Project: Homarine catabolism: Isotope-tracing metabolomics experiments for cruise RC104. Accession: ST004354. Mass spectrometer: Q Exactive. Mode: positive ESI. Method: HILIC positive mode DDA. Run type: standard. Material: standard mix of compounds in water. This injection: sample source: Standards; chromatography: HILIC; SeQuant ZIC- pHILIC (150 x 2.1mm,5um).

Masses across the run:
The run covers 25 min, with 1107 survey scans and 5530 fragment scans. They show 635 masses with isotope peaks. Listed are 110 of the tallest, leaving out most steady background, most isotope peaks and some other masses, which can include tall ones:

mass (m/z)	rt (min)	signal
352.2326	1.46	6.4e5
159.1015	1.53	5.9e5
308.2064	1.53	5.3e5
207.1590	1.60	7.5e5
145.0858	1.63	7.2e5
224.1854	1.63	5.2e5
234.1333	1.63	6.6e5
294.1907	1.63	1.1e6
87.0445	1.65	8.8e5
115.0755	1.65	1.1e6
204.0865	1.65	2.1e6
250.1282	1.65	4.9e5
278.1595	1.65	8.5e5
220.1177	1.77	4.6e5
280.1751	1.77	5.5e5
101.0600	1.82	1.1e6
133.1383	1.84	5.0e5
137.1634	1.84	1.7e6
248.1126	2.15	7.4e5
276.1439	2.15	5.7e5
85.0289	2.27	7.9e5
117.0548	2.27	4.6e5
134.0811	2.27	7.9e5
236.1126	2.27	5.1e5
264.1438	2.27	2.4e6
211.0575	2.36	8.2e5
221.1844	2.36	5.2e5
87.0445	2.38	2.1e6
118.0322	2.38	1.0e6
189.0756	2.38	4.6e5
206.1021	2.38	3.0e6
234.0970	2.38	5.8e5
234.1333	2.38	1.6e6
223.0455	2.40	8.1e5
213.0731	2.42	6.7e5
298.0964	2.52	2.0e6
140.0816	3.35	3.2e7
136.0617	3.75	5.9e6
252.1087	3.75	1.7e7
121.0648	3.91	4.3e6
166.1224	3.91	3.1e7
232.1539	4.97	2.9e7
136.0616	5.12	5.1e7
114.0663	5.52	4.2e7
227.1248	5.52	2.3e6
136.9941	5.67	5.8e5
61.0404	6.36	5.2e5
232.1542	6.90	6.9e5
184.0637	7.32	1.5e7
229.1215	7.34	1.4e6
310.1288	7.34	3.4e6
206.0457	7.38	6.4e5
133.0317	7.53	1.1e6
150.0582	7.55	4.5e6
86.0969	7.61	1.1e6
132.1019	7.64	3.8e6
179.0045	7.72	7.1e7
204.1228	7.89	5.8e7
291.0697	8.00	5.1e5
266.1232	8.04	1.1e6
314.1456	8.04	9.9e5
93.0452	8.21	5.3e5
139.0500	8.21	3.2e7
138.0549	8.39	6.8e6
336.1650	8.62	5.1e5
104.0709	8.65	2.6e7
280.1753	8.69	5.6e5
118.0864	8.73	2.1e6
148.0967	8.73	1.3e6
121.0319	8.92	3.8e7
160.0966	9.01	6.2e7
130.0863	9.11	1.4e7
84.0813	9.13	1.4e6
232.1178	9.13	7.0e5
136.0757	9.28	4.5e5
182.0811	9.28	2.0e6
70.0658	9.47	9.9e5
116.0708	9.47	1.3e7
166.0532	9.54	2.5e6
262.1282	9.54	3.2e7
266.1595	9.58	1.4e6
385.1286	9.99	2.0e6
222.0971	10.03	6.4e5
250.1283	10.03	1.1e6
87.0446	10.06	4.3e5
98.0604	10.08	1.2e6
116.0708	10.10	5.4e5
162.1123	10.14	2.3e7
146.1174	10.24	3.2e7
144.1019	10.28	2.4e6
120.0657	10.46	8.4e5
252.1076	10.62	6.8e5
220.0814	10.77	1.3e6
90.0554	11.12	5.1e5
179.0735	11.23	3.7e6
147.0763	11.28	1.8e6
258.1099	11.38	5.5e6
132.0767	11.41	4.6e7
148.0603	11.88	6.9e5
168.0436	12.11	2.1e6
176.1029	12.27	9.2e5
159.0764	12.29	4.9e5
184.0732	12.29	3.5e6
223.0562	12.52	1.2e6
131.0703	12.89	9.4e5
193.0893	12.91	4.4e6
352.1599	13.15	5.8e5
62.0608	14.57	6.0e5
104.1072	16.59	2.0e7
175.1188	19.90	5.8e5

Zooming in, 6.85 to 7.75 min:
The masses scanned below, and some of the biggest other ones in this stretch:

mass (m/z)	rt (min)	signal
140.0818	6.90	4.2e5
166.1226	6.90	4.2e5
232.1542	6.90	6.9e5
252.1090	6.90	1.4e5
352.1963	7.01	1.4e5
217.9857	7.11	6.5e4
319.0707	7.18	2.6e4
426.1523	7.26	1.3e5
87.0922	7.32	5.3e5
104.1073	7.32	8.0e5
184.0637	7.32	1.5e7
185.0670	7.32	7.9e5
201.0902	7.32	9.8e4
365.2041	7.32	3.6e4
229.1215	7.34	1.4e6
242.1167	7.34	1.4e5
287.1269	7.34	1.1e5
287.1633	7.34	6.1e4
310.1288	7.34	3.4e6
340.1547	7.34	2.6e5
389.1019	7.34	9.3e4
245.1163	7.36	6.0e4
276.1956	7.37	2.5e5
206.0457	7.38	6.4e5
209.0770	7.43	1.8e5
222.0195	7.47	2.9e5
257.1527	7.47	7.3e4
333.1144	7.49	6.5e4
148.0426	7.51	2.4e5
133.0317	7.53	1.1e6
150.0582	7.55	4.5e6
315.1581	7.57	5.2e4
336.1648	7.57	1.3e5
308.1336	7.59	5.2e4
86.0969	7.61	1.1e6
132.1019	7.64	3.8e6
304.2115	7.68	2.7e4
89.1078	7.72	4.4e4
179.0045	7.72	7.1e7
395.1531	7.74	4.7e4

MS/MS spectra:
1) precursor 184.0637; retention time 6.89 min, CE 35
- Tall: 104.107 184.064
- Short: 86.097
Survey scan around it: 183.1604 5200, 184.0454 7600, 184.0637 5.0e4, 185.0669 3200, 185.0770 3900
Ion formula C5H14NO4S+; adduct and structure open. Class: Organic sulfuric acids and derivatives.
Annotated peaks:
m/z 184.064 C5H14NO4S+ precursor
m/z 104.107 C5H14NO+ (SO3 lost)
m/z 86.097 C5H12N+ (H2O4S lost)

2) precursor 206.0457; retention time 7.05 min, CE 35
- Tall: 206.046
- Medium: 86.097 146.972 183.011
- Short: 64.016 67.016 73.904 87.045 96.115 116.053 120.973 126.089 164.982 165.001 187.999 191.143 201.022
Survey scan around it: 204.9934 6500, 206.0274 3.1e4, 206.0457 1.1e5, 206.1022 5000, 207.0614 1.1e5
Comes out with scan 1, and the two masses fit one molecule, C5H13NO4S, as [M+H]+ there and [M+Na]+ here. Likely choline sulfate, C[N+](C)(C)CCOS(=O)(=O)[O-] (C5H13NO4S, [M+Na]+). Class: Organic sulfuric acids and derivatives.
Ranked candidates for C5H13NO4S [M+Na]+:
choline sulfate, C[N+](C)(C)CCOS(=O)(=O)[O-]: 77%
none of these: 23%
Annotated peaks:
m/z 206.046 C5H13NNaO4S+ precursor
m/z 146.972 C2H4NaO4S+ (C3H9N lost)
m/z 126.089 C5H13NNaO+ (SO3 lost)
m/z 86.097 C5H12N+

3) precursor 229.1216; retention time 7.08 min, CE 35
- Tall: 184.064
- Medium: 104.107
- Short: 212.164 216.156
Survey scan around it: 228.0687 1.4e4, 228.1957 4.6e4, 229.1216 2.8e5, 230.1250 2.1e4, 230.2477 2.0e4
C7H21N2O4S+; most likely C7H17NO4S as [M+NH4]+. No structure assigned. Class: Organic sulfonic acids and derivatives. Another ion of the same compound would help confirm this.
Annotated peaks:
m/z 184.064 C5H14NO4S+ (C2H7N lost)
m/z 104.107 C5H14NO+

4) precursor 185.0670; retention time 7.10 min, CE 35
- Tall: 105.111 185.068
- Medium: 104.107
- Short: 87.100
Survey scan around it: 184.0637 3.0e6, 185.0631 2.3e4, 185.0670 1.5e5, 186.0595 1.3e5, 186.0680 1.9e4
Ion formula C5H14NO4S+; adduct and structure open. The selected precursor is its M+1 isotope peak.

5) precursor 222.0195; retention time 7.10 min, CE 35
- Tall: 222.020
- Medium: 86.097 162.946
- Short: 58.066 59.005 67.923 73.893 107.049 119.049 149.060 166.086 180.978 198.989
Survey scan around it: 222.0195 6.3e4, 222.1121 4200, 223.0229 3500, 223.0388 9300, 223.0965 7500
Elutes with scan 2, and together they fit one molecule, C5H13NO4S, as [M+Na]+ there and [M+K]+ here. That would make the ion C5H13KNO4S+.

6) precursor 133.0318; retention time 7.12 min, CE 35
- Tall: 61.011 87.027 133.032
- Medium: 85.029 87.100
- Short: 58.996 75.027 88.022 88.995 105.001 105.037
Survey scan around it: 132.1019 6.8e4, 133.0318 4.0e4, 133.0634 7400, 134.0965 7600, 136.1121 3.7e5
C5H9O2S+; most likely C5H8O2S as [M+H]+. No structure assigned.
Ranked candidates for C5H8O2S [M+H]+:
3-methylsulfanyloxolan-2-one, CSC1CCOC1=O: 30%
none of these: 70%
Annotated peaks:
m/z 133.032 C5H9O2S+ precursor
m/z 105.037 C4H9OS+ (CO lost)
m/z 105.001 C3H5O2S+ (C2H4 lost)
m/z 87.027 C4H7S+ (CH2O2 lost)
m/z 85.029 C4H5O2+ (CH4S lost)
m/z 61.011 C2H5S+ (C3H4O2 lost)
m/z 58.996 C2H3S+ (C3H6O2 lost)

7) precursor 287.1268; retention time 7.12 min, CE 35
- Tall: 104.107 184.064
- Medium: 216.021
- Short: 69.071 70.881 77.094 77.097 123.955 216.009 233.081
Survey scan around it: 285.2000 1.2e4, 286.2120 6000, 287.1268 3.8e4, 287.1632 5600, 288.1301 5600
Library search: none. Tentative formulas, best first: C12H20ClN4O2+ 0.15. By mass alone: 104.107 C5H14NO+. Possible markers: 104.107 (choline).

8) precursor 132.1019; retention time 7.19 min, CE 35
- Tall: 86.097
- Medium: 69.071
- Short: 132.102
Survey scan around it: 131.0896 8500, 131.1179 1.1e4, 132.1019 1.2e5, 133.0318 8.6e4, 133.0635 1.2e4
Tentatively Isoleucine, CCC(C)C(N)C(=O)O or a related isomer (C6H13NO2, [M+H]+). Class: Carboxylic acids and derivatives.
Annotated peaks:
m/z 132.102 C6H14NO2+ precursor
m/z 86.097 C5H12N+ (CH2O2 lost)
m/z 69.071 C5H9+ (CH5NO2 lost)

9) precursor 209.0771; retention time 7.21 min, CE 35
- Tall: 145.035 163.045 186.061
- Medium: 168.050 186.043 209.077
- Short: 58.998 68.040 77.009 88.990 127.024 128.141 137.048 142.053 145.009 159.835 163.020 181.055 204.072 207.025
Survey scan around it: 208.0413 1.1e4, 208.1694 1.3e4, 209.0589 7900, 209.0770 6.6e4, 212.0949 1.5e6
Likely magnesium adduct ion: MgC8H13N2O3+.

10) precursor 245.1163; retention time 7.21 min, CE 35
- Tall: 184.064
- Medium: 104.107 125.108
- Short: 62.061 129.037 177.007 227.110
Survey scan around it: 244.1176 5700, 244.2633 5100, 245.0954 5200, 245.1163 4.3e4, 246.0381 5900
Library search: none. No confident formula. By mass alone: 125.108 C7H13N2+, 104.107 C5H14NO+. Possible markers: 104.107 (choline).

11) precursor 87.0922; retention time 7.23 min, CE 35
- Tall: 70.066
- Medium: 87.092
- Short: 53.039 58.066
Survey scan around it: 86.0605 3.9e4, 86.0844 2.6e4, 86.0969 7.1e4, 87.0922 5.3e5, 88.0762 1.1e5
C4H11N2+; most likely C4H10N2 as [M+H]+. No structure assigned.
Ranked candidates for C4H10N2 [M+H]+:
2-methylprop-1-ene-1,1-diamine, CC(C)=C(N)N: 11%
1-imino-2-methylpropan-2-amine, CC(C)(N)C=N: 4%
but-3-ene-1,1-diamine, C=CCC(N)N: 4%
2-(methylideneamino)propan-2-amine, C=NC(C)(C)N: 4%
pyrrolidin-3-amine, NC1CCNC1: 3%
none of these: 74%
Annotated peaks:
m/z 87.092 C4H11N2+ precursor
m/z 70.066 C4H8N+ (NH3 lost)

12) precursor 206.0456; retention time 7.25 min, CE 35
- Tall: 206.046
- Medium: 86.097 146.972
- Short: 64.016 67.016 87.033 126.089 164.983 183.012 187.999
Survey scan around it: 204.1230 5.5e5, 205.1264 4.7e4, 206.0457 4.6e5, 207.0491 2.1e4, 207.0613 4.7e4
This mass peaks at the same time as that of scan 1, and together they fit one molecule, C5H13NO4S, as [M+H]+ there and [M+Na]+ here. Likely choline sulfate, C[N+](C)(C)CCOS(=O)(=O)[O-] (C5H13NO4S, [M+Na]+). Class: Organic sulfuric acids and derivatives.
Ranked candidates for C5H13NO4S [M+Na]+:
choline sulfate, C[N+](C)(C)CCOS(=O)(=O)[O-]: 80%
none of these: 20%
Annotated peaks:
m/z 206.046 C5H13NNaO4S+ precursor
m/z 146.972 C2H4NaO4S+ (C3H9N lost)
m/z 126.089 C5H13NNaO+ (SO3 lost)
m/z 86.097 C5H12N+

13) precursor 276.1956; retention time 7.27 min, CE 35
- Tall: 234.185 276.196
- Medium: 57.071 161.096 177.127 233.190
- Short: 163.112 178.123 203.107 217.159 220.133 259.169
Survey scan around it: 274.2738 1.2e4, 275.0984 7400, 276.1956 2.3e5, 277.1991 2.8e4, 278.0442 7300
Ion formula C17H26NO2+; adduct and structure open.
Ranked candidates for C17H25NO2 [M+H]+:
CC(C)(C)c1cc(C2CC(=O)N2)cc(C(C)(C)C)c1O (in silico): 10%
3-(3,5-ditert-butyl-2-hydroxyphenyl)prop-2-enamide, CC(C)(C)c1cc(C=CC(N)=O)c(O)c(C(C)(C)C)c1: 3%
none of these: 87%
Annotated peaks:
m/z 276.196 C17H26NO2+ precursor
m/z 234.185 C15H24NO+ (C2H2O lost)
m/z 233.190 C16H25O+ (HNCO lost)
m/z 220.133 C13H18NO2+ (C4H8 lost)
m/z 217.159 C15H21O+ (C2H5NO lost)
m/z 177.127 C12H17O+ (C5H9NO lost)
m/z 161.096 C11H13O+
m/z 57.071 C4H9+

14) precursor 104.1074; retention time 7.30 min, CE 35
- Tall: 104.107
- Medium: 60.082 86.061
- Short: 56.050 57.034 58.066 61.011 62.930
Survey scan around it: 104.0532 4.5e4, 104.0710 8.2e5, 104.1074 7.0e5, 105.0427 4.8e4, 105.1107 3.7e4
This mass peaks at the same time as that of scan 3, which has this ion among its fragments, so it may be a piece formed before the scan. From this scan alone: Best structure, with high confidence: Choline, C[N+](C)(C)CCO (C5H14NO, [M]+). Class: Organonitrogen compounds.
Ranked candidates for C5H14NO [M]+:
Choline, C[N+](C)(C)CCO: 91%
none of these: 9%
Annotated peaks:
m/z 104.107 C5H14NO+ precursor
m/z 60.082 C3H10N+ protonated trimethylamine
m/z 58.066 C3H8N+ dimethyliminium
m/z 57.034 C3H5O+
m/z 56.050 C3H6N+

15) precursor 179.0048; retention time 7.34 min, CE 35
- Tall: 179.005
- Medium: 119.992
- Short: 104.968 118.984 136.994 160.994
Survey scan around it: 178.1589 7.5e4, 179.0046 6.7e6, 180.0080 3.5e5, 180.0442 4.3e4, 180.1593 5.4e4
C5H11AsO2, seen as [M+H]+. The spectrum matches Arsenobetaine, C[As+](C)(C)CC(=O)[O-] (MSI level 2). Class: Organic acids and derivatives / Carboxylic acids and derivatives.

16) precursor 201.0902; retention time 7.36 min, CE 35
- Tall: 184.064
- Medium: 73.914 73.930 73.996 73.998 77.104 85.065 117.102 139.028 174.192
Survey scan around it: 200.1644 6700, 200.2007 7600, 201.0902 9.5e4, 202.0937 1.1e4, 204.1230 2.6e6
This mass peaks at the same time as that of scan 2, and the two masses fit one molecule, C5H13NO4S, as [M+Na]+ there and [M+NH4]+ here. So this ion is probably C5H17N2O4S+.

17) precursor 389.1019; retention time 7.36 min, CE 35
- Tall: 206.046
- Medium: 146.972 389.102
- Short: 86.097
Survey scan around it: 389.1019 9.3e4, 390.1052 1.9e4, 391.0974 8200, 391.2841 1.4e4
This mass peaks at the same time as that of scan 2, and together they fit one molecule, C5H13NO4S, as [M+Na]+ there and [2M+Na]+ here. The ion is then C10H26N2NaO8S2+.

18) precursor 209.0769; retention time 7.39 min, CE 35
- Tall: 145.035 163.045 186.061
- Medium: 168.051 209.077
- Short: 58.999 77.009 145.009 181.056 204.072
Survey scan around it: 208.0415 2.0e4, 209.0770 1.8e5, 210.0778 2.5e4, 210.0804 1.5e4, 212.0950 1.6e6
Likely magnesium adduct ion: MgC8H13N2O3+.

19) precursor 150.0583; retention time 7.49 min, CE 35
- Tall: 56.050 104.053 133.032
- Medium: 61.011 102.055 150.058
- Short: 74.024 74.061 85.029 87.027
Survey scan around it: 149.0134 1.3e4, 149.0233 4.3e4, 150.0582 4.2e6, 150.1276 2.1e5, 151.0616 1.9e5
[M+H]+ of Methionine (C5H11NO2S); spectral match. CSCCC(N)C(=O)O. Class: Carboxylic acids and derivatives.
Annotated peaks:
m/z 150.058 C5H12NO2S+ precursor
m/z 133.032 C5H9O2S+ (NH3 lost)
m/z 104.053 C4H10NS+ (CH2O2 lost)
m/z 102.055 C4H8NO2+ (CH4S lost)
m/z 87.027 C4H7S+ (CH5NO2 lost)
m/z 85.029 C4H5O2+
m/z 74.061 C3H8NO+ (C2H4OS lost)
m/z 74.024 C2H4NO2+ (C3H8S lost)
m/z 61.011 C2H5S+ (C3H7NO2 lost)
m/z 56.050 C3H6N+ (C2H6O2S lost)

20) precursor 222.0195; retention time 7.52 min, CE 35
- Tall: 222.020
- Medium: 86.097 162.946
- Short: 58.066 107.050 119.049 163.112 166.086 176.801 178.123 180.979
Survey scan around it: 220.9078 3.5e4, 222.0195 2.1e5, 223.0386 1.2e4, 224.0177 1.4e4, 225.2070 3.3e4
This mass peaks at the same time as that of scan 2, and together they fit one molecule, C5H13NO4S, as [M+Na]+ there and [M+K]+ here. Likely choline sulfate, C[N+](C)(C)CCOS(=O)(=O)[O-] (C5H13NO4S, [M+K]+).
Ranked candidates for C5H13NO4S [M+K]+:
choline sulfate, C[N+](C)(C)CCOS(=O)(=O)[O-]: 77%
none of these: 23%
Annotated peaks:
m/z 222.020 C5H13KNO4S+ precursor
m/z 162.946 C2H4KO4S+ (C3H9N lost)
m/z 86.097 C5H12N+
m/z 58.066 C3H8N+ dimethyliminium

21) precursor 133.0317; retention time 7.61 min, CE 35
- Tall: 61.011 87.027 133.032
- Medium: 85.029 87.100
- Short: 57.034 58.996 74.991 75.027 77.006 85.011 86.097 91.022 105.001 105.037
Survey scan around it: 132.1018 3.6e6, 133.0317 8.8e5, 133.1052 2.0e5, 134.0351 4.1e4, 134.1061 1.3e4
Elutes with scan 19, and together they fit one molecule, C5H11NO2S, as [M+H]+ there and [M+H-NH3]+ here. So this ion is probably C5H9O2S+.
Ranked candidates for C5H8O2S [M+H]+:
3-methylsulfanyloxolan-2-one, CSC1CCOC1=O: 30%
none of these: 70%
Annotated peaks:
m/z 133.032 C5H9O2S+ precursor
m/z 105.037 C4H9OS+ (CO lost)
m/z 105.001 C3H5O2S+ (C2H4 lost)
m/z 87.027 C4H7S+ (CH2O2 lost)
m/z 85.029 C4H5O2+ (CH4S lost)
m/z 77.006 C2H5OS+ (C3H4O lost)
m/z 74.991 C2H3OS+ (C3H6O lost)
m/z 61.011 C2H5S+ (C3H4O2 lost)
m/z 58.996 C2H3S+ (C3H6O2 lost)

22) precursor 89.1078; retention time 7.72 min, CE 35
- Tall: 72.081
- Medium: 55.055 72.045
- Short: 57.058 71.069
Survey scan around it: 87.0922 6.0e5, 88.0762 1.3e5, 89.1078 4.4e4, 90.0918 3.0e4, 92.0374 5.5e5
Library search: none. No confident formula. Precursor loses NH3 to 72.081. By mass alone: 72.081 C4H10N+.

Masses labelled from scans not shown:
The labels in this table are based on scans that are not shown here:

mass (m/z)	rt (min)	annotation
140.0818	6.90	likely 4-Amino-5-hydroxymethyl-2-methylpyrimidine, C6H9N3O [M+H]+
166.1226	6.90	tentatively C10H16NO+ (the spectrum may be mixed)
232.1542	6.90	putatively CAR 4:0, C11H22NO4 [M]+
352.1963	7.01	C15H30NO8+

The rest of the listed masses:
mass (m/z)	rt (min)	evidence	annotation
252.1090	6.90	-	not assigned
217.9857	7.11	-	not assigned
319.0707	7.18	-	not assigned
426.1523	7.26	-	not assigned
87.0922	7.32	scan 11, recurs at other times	probably C4H10N2 [M+H]+ (perhaps background, or a peak's tail)
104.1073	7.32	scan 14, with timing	Choline, C5H14NO [M]+, though it may just be an in-source fragment of the molecule that gives 229.1215 (C7H17NO4S)
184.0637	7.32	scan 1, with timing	probably [M+H]+ of the molecule that gives 206.0457 (likely choline sulfate)
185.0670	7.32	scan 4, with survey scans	probably an isotope peak of 184.0637
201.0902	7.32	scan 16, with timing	probably [M+NH4]+ of the molecule that gives 206.0457 (likely choline sulfate)
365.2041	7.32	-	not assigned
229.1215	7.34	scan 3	probably C7H17NO4S [M+NH4]+
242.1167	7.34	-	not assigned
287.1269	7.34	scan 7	not assigned
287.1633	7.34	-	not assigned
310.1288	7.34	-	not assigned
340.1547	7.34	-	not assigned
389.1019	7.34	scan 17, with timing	probably [2M+Na]+ of the molecule that gives 206.0457 (likely choline sulfate)
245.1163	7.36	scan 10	not assigned
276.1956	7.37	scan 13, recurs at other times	C17H26NO2+ (perhaps background, or a peak's tail)
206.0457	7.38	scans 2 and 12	likely choline sulfate, C5H13NO4S [M+Na]+
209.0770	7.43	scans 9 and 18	probably a magnesium adduct ion
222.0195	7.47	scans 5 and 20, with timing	probably [M+K]+ of the molecule that gives 206.0457 (likely choline sulfate)
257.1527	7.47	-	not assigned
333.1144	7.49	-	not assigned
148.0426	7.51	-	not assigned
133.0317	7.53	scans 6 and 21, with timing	probably [M+H-NH3]+ of the molecule that gives 150.0582 (putatively Methionine)
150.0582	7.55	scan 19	putatively Methionine, C5H11NO2S [M+H]+
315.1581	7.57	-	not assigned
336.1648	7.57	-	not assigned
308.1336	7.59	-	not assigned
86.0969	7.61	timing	probably an in-source fragment of the molecule that gives 132.1019 (tentatively Isoleucine or an isomer)
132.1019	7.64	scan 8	tentatively Isoleucine or an isomer, C6H13NO2 [M+H]+
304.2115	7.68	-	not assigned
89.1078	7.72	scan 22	not assigned
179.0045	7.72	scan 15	putatively Arsenobetaine, C5H11AsO2 [M+H]+
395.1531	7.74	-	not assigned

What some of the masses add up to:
- At 7.38 min, 5 masses probably come from one molecule, likely choline sulfate (C5H13NO4S): 206.0457 [M+Na]+, 184.0637 [M+H]+, 201.0902 [M+NH4]+, 222.0195 [M+K]+ and 389.1019 [2M+Na]+.
- At 7.55 min, 2 masses probably come from one molecule, putatively Methionine (C5H11NO2S): 150.0582 [M+H]+ and 133.0317 [M+H-NH3]+.
- At 7.64 min, 2 masses probably come from one molecule, tentatively Isoleucine or an isomer (C6H13NO2): 132.1019 [M+H]+ and 86.0969 fragment.